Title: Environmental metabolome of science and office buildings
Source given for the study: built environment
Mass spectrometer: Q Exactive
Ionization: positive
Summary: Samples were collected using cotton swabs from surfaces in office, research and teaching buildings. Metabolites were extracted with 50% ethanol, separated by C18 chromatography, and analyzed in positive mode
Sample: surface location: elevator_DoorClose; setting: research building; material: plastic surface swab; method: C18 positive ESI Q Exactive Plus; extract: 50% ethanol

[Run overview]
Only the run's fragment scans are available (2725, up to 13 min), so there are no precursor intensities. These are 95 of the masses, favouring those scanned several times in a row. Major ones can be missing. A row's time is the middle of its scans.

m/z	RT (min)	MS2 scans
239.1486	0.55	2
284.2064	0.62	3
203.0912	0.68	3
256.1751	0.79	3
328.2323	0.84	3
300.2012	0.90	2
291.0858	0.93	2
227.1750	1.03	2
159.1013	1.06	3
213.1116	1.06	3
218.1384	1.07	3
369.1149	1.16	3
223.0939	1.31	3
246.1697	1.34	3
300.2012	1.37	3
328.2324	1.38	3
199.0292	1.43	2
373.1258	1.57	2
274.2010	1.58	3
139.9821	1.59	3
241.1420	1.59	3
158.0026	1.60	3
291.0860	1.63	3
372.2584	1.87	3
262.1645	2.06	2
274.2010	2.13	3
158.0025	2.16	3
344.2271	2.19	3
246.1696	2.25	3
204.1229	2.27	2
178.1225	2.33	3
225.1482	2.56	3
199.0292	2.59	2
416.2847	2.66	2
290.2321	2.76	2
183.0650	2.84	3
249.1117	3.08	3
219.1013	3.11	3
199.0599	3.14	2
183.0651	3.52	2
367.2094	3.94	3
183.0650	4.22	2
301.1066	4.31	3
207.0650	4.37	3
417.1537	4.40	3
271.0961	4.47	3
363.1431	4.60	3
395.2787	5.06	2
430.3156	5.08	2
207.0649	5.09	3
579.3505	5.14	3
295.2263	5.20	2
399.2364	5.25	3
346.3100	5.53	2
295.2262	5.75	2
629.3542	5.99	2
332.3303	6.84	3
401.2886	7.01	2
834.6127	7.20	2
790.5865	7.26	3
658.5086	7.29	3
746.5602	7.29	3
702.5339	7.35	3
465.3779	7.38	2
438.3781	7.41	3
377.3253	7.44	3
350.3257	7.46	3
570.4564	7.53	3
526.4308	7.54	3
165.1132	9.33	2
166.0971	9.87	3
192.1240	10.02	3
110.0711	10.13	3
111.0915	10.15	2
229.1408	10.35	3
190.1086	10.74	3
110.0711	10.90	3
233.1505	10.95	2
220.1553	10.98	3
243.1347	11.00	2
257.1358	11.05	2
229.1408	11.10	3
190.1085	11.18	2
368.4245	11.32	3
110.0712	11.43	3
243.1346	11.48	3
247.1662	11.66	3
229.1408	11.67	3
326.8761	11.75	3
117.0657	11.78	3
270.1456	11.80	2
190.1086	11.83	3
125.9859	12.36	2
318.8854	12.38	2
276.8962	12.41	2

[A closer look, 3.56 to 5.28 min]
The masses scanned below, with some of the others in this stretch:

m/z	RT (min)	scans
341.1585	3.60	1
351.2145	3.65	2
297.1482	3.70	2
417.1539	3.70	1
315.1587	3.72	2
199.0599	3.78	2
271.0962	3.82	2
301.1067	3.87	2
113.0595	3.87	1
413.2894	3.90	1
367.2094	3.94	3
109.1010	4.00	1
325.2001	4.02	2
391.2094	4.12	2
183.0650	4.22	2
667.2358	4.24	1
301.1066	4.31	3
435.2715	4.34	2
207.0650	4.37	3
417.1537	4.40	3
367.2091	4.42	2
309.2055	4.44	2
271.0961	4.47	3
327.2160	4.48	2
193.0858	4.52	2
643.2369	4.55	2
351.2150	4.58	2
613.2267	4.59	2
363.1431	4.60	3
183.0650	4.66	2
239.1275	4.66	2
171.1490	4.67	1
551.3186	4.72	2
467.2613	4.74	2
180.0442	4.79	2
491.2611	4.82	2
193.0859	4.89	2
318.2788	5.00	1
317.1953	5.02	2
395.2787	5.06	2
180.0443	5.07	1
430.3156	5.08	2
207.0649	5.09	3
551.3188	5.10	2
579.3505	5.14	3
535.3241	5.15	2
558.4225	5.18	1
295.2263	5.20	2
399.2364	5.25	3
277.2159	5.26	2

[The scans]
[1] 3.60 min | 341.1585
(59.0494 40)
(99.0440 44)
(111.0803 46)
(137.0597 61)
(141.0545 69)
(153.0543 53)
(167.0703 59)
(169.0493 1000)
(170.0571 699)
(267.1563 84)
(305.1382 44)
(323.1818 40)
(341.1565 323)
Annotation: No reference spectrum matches. Ranked ion formulas (unconfirmed): C17H25O7+, score 0.57. Top candidate: [M+H]+ of C17H24O7. If C17H25O7+: assigned product ions: 305.1382 C17H21O5+, 169.0493 C8H9O4+, 167.0703 C9H11O3+, 153.0543 C8H9O3+, 141.0545 C7H9O3+, 137.0597 C8H9O2+, 111.0803 C7H11O+, 99.0440 C5H7O2+, 59.0494 C3H7O+.

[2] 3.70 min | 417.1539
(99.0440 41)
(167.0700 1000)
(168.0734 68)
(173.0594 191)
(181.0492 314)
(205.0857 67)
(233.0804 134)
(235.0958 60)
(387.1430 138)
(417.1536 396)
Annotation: [M+H-H2O]+ of C22H26O9; best candidate, uncertain: Ciwujiatone, COc1cc(C(=O)C2COC(c3cc(OC)c(O)c(OC)c3)C2CO)cc(OC)c1O. Class: Furanoid lignans.
Possible structures for C22H26O9 [M+H-H2O]+ (probability):
Ciwujiatone, COc1cc(C(=O)C2COC(c3cc(OC)c(O)c(OC)c3)C2CO)cc(OC)c1O (56%)
COc1cc(C2OCC3C2COC3(O)c2cc(OC)c(O)c(OC)c2)cc(OC)c1O (in silico) (3%)
other (41%)
Annotated peaks:
99.0440 C5H7O2+
167.0700 C9H11O3+
173.0594 C11H9O2+
181.0492 C9H9O4+
205.0857 C12H13O3+
233.0804 C13H13O4+
235.0958 C13H15O4+
387.1430 C21H23O7+ (loss of CH2O)
417.1536 C22H25O8+ (precursor)

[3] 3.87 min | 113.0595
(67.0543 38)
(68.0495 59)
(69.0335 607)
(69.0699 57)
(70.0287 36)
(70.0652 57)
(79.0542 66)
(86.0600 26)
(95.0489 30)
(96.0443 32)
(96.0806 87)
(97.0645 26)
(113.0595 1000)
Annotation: [M+H-H2O]+ of C6H10O3; best candidate, uncertain: (Hydroxyethyl)methacrylate, C=C(C)C(=O)OCCO.
Possible structures for C6H10O3 [M+H-H2O]+ (probability):
(Hydroxyethyl)methacrylate, C=C(C)C(=O)OCCO (66%)
other (34%)
Annotated peaks:
67.0543 C5H7+ (loss of CH2O2)
69.0335 C4H5O+ (loss of C2H4O)
69.0699 C5H9+ (loss of CO2)
95.0489 C6H7O+ (loss of H2O)
113.0595 C6H9O2+ (precursor)

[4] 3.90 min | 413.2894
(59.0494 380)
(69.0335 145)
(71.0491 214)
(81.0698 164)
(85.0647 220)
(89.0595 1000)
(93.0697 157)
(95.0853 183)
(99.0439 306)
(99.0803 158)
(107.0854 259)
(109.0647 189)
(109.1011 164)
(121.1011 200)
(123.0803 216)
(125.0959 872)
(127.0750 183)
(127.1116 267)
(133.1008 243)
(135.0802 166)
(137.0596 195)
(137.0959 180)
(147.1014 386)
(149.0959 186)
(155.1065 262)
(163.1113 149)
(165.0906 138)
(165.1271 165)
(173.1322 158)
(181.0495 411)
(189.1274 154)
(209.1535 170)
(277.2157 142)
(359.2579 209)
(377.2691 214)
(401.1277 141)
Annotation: Tentative composition C23H41O6+. Another ion of the same compound would help confirm this.
Annotated peaks:
59.0494 C3H7O+
69.0335 C4H5O+
71.0491 C4H7O+
81.0698 C6H9+
85.0647 C5H9O+
93.0697 C7H9+
95.0853 C7H11+
99.0439 C5H7O2+
99.0803 C6H11O+
107.0854 C8H11+
109.0647 C7H9O+
109.1011 C8H13+
121.1011 C9H13+
123.0803 C8H11O+
125.0959 C8H13O+
127.0750 C7H11O2+
127.1116 C8H15O+
133.1008 C10H13+
135.0802 C9H11O+
137.0596 C8H9O2+
137.0959 C9H13O+
147.1014 C7H15O3+
149.0959 C10H13O+
155.1065 C9H15O2+
163.1113 C11H15O+
165.0906 C10H13O2+
165.1271 C11H17O+
173.1322 C13H17+
181.0495 C9H9O4+
189.1274 C13H17O+
209.1535 C13H21O2+
277.2157 C18H29O2+
359.2579 C23H35O3+ (loss of 3 H2O)
377.2691 C23H37O4+ (loss of 2 H2O)

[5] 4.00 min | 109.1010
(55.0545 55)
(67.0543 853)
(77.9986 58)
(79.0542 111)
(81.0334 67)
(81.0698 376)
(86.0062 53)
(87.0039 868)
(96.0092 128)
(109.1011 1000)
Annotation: The ion is C8H13+. Possibly formed in the source.
Annotated peaks:
55.0545 C4H7+ (loss of C4H6)
67.0543 C5H7+ (loss of C3H6)
79.0542 C6H7+ (loss of C2H6)
81.0698 C6H9+ (loss of C2H4)
109.1011 C8H13+ (precursor)

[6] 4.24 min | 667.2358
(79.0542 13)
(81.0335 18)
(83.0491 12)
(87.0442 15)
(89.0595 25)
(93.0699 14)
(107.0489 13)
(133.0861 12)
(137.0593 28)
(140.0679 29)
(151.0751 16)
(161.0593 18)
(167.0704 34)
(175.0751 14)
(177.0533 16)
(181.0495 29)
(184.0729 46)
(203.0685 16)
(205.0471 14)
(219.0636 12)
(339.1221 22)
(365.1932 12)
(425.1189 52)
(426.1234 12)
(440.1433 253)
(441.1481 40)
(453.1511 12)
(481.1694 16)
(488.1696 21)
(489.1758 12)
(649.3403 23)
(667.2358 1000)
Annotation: [M+Na]+ of C33H40O13; a weak lead is COc1cc(C(O)C(CO)Oc2c(OC)cc(C3OCC4C(c5cc(OC)c(O)c(OC)c5)OCC34)cc2OC)cc(OC)c1O or something close to it.
Possible structures for C33H40O13 [M+Na]+ (probability):
COc1cc(C(O)C(CO)Oc2c(OC)cc(C3OCC4C(c5cc(OC)c(O)c(OC)c5)OCC34)cc2OC)cc(OC)c1O (32%)
COc1cc(C2OCC3C(c4cc(OC)c(OC(CO)C(O)c5ccc(OC)c(O)c5OC)c(OC)c4)OCC23)cc(OC)c1O (21%)
other (47%)
Annotated peaks:
79.0542 C6H7+
81.0335 C5H5O+
83.0491 C5H7O+
87.0442 C4H7O2+
89.0595 C4H9O2+
93.0699 C7H9+
107.0489 C7H7O+
133.0861 C6H13O3+
137.0593 C8H9O2+
151.0751 C9H11O2+
161.0593 C10H9O2+
167.0704 C9H11O3+
175.0751 C11H11O2+
181.0495 C9H9O4+
203.0685 C10H12NaO3+
205.0471 C9H10NaO4+
339.1221 C20H19O5+
365.1932 C18H30NaO6+
425.1189 C21H22NaO8+
440.1433 C22H25NaO8+•
453.1511 C23H26NaO8+
481.1694 C23H29O11+
489.1758 C25H29O10+
667.2358 C33H40NaO13+ (precursor)

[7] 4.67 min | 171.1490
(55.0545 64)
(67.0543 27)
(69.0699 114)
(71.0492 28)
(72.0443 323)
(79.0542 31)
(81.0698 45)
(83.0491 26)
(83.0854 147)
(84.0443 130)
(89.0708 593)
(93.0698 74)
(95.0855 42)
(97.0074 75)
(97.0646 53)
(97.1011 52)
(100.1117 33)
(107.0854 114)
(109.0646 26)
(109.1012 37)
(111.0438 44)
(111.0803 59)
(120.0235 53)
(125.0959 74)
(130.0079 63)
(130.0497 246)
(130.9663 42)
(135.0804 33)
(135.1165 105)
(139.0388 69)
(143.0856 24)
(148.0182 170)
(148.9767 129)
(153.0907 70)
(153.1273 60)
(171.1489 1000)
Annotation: Likely formula C9H18N2O ([M+H]+, ion C9H19N2O+).
Possible structures for C9H18N2O [M+H]+ (probability):
3-Cyclohexyl-1,1-dimethylurea, CN(C)C(=O)NC1CCCCC1 (14%)
other (86%)
Annotated peaks:
55.0545 C4H7+
67.0543 C5H7+
69.0699 C5H9+
71.0492 C4H7O+
72.0443 C3H6NO+ (loss of C6H13N)
79.0542 C6H7+
81.0698 C6H9+ (loss of C3H10N2O)
83.0491 C5H7O+ (loss of C4H12N2)
83.0854 C6H11+ (loss of C3H8N2O)
84.0443 C4H6NO+ (loss of C5H13N)
89.0708 C3H9N2O+ (loss of C6H10)
93.0698 C7H9+
95.0855 C7H11+ (loss of C2H8N2O)
97.0646 C6H9O+ (loss of C3H10N2)
97.1011 C7H13+ (loss of C2H6N2O)
100.1117 C6H14N+ (loss of C3H5NO)
107.0854 C8H11+
109.1012 C8H13+ (loss of CH6N2O)
111.0803 C7H11O+ (loss of C2H8N2)
125.0959 C8H13O+ (loss of CH6N2)
171.1489 C9H19N2O+ (precursor)

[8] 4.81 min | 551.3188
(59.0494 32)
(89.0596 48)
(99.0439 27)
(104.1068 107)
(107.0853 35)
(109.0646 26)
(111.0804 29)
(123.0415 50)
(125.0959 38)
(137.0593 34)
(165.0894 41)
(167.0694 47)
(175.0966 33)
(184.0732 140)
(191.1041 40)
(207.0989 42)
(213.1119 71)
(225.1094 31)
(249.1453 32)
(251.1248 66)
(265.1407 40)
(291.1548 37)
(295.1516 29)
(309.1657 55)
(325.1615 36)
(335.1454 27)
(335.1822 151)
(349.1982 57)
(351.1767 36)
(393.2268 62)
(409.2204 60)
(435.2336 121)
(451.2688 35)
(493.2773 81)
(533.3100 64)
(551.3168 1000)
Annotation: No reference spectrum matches. No formula scored well. Small ions: 125.0959 C8H13O+, 111.0804 C7H11O+, 109.0646 C7H9O+, 107.0853 C8H11+, 104.1068 C5H14NO+, 99.0439 C5H7O2+, 89.0596 C4H9O2+, 59.0494 C3H7O+.

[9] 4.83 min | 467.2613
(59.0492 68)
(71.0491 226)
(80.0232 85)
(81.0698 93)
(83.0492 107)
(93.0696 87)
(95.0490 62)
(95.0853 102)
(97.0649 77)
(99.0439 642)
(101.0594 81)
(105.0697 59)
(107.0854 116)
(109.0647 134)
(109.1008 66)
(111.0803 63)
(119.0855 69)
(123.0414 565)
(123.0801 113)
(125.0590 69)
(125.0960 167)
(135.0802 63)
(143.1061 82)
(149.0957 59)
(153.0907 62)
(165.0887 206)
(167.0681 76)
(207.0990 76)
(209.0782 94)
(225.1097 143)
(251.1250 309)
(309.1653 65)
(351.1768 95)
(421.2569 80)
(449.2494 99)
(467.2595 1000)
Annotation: Tentative composition C23H40NaO8+. This spectrum alone may not be enough to confirm it.
Annotated peaks:
59.0492 C3H7O+
71.0491 C4H7O+
81.0698 C6H9+
83.0492 C5H7O+
93.0696 C7H9+
95.0490 C6H7O+
95.0853 C7H11+
97.0649 C6H9O+
99.0439 C5H7O2+
101.0594 C5H9O2+
105.0697 C8H9+
107.0854 C8H11+
109.0647 C7H9O+
109.1008 C8H13+
111.0803 C7H11O+
119.0855 C9H11+
123.0414 C5H8NaO2+
123.0801 C8H11O+
125.0590 C7H9O2+
125.0960 C8H13O+
135.0802 C9H11O+
143.1061 C8H15O2+
149.0957 C10H13O+
153.0907 C9H13O2+
165.0887 C8H14NaO2+
167.0681 C7H12NaO3+
207.0990 C10H16NaO3+
209.0782 C9H14NaO4+
225.1097 C10H18NaO4+
251.1250 C12H20NaO4+
351.1768 C17H28NaO6+
421.2569 C22H38NaO6+ (loss of CH2O2)
449.2494 C23H38NaO7+ (loss of H2O)
467.2595 C23H40NaO8+ (precursor)

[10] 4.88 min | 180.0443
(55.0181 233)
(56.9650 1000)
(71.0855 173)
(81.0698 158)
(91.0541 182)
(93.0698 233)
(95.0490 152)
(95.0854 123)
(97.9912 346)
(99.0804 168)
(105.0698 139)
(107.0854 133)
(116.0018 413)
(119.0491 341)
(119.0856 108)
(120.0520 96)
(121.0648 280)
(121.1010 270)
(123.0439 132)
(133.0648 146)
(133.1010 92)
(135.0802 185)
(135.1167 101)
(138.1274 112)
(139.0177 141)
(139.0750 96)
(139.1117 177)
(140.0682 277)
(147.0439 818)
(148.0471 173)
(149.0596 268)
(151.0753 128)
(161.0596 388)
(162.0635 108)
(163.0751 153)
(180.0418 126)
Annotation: Likely calcium adduct ion: CaC6H10N3O+.

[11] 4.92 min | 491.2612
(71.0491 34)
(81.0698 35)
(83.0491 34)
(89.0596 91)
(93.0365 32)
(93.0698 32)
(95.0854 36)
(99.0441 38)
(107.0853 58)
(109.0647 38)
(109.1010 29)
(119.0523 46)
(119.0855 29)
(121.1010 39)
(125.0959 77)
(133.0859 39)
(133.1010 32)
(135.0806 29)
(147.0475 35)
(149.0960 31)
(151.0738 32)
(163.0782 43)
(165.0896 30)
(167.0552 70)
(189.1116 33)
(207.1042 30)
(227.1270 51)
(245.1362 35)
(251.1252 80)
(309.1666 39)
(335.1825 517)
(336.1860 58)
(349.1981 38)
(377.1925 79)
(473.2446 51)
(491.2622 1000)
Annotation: Likely formula C25H40O8 ([M+Na]+, ion C25H40NaO8+). A better scan would help confirm this.
Annotated peaks:
71.0491 C4H7O+
81.0698 C6H9+
83.0491 C5H7O+
89.0596 C4H9O2+
93.0698 C7H9+
95.0854 C7H11+
99.0441 C5H7O2+
107.0853 C8H11+
109.0647 C7H9O+
109.1010 C8H13+
119.0855 C9H11+
121.1010 C9H13+
125.0959 C8H13O+
133.0859 C6H13O3+
133.1010 C10H13+
135.0806 C9H11O+
149.0960 C10H13O+
167.0552 C5H11O6+
189.1116 C9H17O4+
227.1270 C12H19O4+
245.1362 C10H22NaO5+
251.1252 C12H20NaO4+
309.1666 C15H26NaO5+
335.1825 C17H28NaO5+
349.1981 C18H30NaO5+
377.1925 C19H30NaO6+
491.2622 C25H40NaO8+ (precursor)

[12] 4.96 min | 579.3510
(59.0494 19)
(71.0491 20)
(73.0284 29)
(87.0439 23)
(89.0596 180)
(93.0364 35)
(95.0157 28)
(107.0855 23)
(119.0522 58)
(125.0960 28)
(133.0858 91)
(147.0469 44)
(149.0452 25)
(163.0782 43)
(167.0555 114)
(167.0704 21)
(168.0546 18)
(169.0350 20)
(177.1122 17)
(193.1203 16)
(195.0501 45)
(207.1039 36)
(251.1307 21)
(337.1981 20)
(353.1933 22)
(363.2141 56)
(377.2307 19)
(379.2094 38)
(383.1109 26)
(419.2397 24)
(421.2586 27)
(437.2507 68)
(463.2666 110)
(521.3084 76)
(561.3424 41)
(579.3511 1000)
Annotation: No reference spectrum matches. No formula scored well. Small ions: 167.0704 C9H11O3+, 149.0452 C6H5N4O+, 133.0858 C6H13O3+, 125.0960 C8H13O+, 107.0855 C8H11+, 89.0596 C4H9O2+, 87.0439 C4H7O2+, 73.0284 C3H5O2+, 71.0491 C4H7O+, 59.0494 C3H7O+.

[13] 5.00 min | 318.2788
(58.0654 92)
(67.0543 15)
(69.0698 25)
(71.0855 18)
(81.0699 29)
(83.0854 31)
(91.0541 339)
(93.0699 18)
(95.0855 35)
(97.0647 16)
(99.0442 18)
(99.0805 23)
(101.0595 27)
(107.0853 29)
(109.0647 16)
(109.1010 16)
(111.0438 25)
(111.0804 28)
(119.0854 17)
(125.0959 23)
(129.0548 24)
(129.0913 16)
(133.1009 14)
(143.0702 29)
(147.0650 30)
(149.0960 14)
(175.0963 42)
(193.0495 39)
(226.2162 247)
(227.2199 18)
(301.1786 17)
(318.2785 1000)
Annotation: Likely formula C21H36NO ([M]+, ion C21H36NO+). A better scan would help confirm this.
Possible structures for C21H36NO [M]+ (probability):
CC(=O)CCCCCCCCCC[N+](C)(C)Cc1ccccc1 (in silico) (20%)
other (80%)
Annotated peaks:
58.0654 C3H8N+
67.0543 C5H7+
69.0698 C5H9+
71.0855 C5H11+
81.0699 C6H9+
83.0854 C6H11+
91.0541 C7H7+
93.0699 C7H9+
95.0855 C7H11+
97.0647 C6H9O+
99.0805 C6H11O+
107.0853 C8H11+
109.0647 C7H9O+
109.1010 C8H13+
111.0804 C7H11O+
119.0854 C9H11+
125.0959 C8H13O+
133.1009 C10H13+
149.0960 C10H13O+
226.2162 C14H28NO+ (loss of C7H8)
318.2785 C21H36NO+ (precursor)

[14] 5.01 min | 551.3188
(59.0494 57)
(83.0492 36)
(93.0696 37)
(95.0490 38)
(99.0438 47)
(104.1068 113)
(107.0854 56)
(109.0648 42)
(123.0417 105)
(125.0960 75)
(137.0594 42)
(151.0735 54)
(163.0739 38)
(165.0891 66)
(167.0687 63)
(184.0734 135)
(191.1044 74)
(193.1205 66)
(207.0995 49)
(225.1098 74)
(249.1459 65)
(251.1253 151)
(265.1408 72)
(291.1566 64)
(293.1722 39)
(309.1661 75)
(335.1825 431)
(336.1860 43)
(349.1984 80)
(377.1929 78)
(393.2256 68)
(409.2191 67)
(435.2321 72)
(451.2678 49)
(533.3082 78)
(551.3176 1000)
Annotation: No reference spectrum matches. No formula scored well. Losses from the precursor: H2O to 533.3082. Small ions: 125.0960 C8H13O+, 109.0648 C7H9O+, 107.0854 C8H11+, 104.1068 C5H14NO+, 99.0438 C5H7O2+, 95.0490 C6H7O+, 93.0696 C7H9+, 83.0492 C5H7O+, 59.0494 C3H7O+.

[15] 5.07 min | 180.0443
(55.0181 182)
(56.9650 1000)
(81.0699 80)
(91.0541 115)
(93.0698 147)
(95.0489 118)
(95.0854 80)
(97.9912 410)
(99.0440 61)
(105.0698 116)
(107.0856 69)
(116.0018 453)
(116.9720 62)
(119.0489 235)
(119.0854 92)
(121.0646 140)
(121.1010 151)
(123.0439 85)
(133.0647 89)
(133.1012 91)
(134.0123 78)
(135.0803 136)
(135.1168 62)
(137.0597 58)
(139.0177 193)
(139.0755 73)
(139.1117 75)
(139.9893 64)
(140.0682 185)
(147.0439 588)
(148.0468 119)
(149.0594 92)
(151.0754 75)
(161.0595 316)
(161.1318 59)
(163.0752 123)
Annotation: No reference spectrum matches. No formula scored well. Small ions: 105.0698 C8H9+, 55.0181 C3H3O+.

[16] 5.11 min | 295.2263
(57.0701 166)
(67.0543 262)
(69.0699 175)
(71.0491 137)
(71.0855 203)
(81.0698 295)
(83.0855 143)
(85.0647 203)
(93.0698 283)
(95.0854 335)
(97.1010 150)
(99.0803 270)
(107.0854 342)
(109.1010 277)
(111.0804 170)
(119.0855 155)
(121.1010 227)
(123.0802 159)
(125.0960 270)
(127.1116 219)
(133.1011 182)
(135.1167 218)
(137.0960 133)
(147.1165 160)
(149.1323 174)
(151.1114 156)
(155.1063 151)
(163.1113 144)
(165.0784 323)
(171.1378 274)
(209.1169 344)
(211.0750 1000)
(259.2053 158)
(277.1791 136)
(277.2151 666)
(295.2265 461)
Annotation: Likely formula C18H30O3 ([M+H]+, ion C18H31O3+).
Annotated peaks:
57.0701 C4H9+
67.0543 C5H7+
69.0699 C5H9+
71.0491 C4H7O+
71.0855 C5H11+
81.0698 C6H9+
83.0855 C6H11+
85.0647 C5H9O+
93.0698 C7H9+
95.0854 C7H11+
97.1010 C7H13+
99.0803 C6H11O+
107.0854 C8H11+
109.1010 C8H13+
111.0804 C7H11O+
119.0855 C9H11+
121.1010 C9H13+
123.0802 C8H11O+
125.0960 C8H13O+
127.1116 C8H15O+
133.1011 C10H13+
135.1167 C10H15+
137.0960 C9H13O+
147.1165 C11H15+
149.1323 C11H17+
151.1114 C10H15O+
155.1063 C9H15O2+
163.1113 C11H15O+
171.1378 C10H19O2+
209.1169 C12H17O3+ (loss of C6H14)
259.2053 C18H27O+ (loss of 2 H2O)
277.2151 C18H29O2+ (loss of H2O)
295.2265 C18H31O3+ (precursor)

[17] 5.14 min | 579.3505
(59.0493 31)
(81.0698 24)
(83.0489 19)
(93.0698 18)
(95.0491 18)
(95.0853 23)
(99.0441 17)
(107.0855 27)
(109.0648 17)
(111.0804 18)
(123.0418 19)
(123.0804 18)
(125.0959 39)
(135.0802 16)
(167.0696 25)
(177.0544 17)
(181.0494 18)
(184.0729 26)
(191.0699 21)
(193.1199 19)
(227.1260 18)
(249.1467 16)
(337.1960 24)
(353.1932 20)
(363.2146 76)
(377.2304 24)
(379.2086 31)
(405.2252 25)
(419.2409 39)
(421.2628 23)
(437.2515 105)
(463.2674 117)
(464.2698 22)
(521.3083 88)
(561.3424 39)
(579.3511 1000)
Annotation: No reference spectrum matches. Ranked ion formulas (unconfirmed): C31H48N4NaO5+, score 0.12. Small ions: 135.0802 C9H11O+, 125.0959 C8H13O+, 123.0804 C8H11O+, 111.0804 C7H11O+, 109.0648 C7H9O+, 107.0855 C8H11+, 99.0441 C5H7O2+, 95.0853 C7H11+, 95.0491 C6H7O+, 93.0698 C7H9+, 83.0489 C5H7O+, 81.0698 C6H9+, 59.0493 C3H7O+.

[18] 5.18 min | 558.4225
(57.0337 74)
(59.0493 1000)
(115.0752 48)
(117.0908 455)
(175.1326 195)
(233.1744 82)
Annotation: Best structure, with high confidence: PPG (9), CC(O)COC(C)COC(C)COC(C)COC(C)COC(C)COC(C)COC(C)COC(C)CO (C27H56O10, [M+NH4]+). Class: Organooxygen compounds.
Possible structures for C27H56O10 [M+NH4]+ (probability):
PPG (9), CC(O)COC(C)COC(C)COC(C)COC(C)COC(C)COC(C)COC(C)COC(C)CO (91%)
other (9%)
Annotated peaks:
57.0337 C3H5O+
59.0493 C3H7O+
115.0752 C6H11O2+
117.0908 C6H13O2+
175.1326 C9H19O3+
233.1744 C12H25O4+

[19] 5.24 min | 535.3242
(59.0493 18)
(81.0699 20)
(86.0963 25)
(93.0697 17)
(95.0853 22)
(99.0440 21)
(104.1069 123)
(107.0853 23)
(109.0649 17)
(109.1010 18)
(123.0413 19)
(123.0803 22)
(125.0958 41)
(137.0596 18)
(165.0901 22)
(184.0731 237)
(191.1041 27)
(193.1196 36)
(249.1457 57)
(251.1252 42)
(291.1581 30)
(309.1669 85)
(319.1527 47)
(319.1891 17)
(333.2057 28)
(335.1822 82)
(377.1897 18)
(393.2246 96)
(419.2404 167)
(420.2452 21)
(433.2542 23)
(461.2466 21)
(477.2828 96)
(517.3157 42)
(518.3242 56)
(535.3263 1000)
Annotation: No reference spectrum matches. No formula scored well. Small ions: 137.0596 C8H9O2+, 125.0958 C8H13O+, 123.0803 C8H11O+, 109.1010 C8H13+, 109.0649 C7H9O+, 107.0853 C8H11+, 104.1069 C5H14NO+, 99.0440 C5H7O2+, 95.0853 C7H11+, 93.0697 C7H9+, 86.0963 C5H12N+, 81.0699 C6H9+, 59.0493 C3H7O+.

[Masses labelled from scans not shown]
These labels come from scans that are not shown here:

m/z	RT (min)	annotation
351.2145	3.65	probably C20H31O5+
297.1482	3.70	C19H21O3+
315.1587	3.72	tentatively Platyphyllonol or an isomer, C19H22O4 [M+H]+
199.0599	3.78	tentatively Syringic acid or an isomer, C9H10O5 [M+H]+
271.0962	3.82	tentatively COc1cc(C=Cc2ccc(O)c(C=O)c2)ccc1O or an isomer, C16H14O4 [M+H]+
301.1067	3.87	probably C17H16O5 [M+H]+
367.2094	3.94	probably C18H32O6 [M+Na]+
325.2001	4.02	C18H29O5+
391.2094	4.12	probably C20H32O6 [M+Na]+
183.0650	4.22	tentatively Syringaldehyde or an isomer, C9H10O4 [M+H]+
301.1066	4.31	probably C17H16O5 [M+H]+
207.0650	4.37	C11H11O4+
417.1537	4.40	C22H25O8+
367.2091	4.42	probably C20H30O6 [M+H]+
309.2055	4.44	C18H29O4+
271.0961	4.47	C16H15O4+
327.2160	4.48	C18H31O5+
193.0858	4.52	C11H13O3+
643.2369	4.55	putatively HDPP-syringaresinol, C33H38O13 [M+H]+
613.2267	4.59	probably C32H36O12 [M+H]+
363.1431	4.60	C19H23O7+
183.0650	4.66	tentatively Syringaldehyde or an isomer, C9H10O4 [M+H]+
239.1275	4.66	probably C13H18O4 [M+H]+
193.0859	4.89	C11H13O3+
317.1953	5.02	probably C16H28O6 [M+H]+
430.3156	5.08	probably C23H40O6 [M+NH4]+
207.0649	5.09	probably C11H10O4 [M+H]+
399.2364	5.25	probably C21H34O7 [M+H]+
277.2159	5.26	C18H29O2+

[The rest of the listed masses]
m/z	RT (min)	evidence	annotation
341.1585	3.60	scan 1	unassigned
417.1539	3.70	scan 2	tentatively Ciwujiatone, C22H26O9 [M+H-H2O]+
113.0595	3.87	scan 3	tentatively (Hydroxyethyl)methacrylate, C6H10O3 [M+H-H2O]+, usually a lab contaminant
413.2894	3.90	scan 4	tentatively C23H41O6+
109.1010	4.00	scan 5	C8H13+
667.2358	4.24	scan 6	tentatively COc1cc(C(O)C(CO)Oc2c(OC)cc(C3OCC4C(c5cc(OC)c(O)c(OC)c5)OCC34)cc2OC)cc(OC)c1O or an isomer, C33H40O13 [M+Na]+
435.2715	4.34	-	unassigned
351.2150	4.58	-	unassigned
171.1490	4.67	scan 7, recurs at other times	probably C9H18N2O [M+H]+ (perhaps background, or a peak's tail)
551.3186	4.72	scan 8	unassigned
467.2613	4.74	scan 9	tentatively C23H40NaO8+
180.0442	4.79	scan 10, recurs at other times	probably a calcium adduct ion (perhaps background, or a peak's tail)
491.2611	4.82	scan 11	probably C25H40O8 [M+Na]+
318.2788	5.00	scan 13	probably C21H36NO [M]+
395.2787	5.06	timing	probably [M+H-H2O]+ of the molecule that gives 430.3156 (C23H40O6)
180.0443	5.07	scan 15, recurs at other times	unassigned (perhaps background, or a peak's tail)
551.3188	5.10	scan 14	unassigned
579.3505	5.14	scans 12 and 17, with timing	probably [M+K]+ of the molecule that gives 558.4225 (PPG (9)), usually a lab contaminant
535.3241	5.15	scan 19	unassigned
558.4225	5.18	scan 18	PPG (9), C27H56O10 [M+NH4]+, usually a lab contaminant
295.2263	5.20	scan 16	probably C18H30O3 [M+H]+

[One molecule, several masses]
- At 5.08 min, 2 masses probably come from one molecule, C23H40O6: 430.3156 [M+NH4]+ and 395.2787 [M+H-H2O]+.
- At 5.18 min, 2 masses probably come from one molecule, PPG (9) (C27H56O10), usually a lab contaminant: 558.4225 [M+NH4]+ and 579.3505 [M+K]+.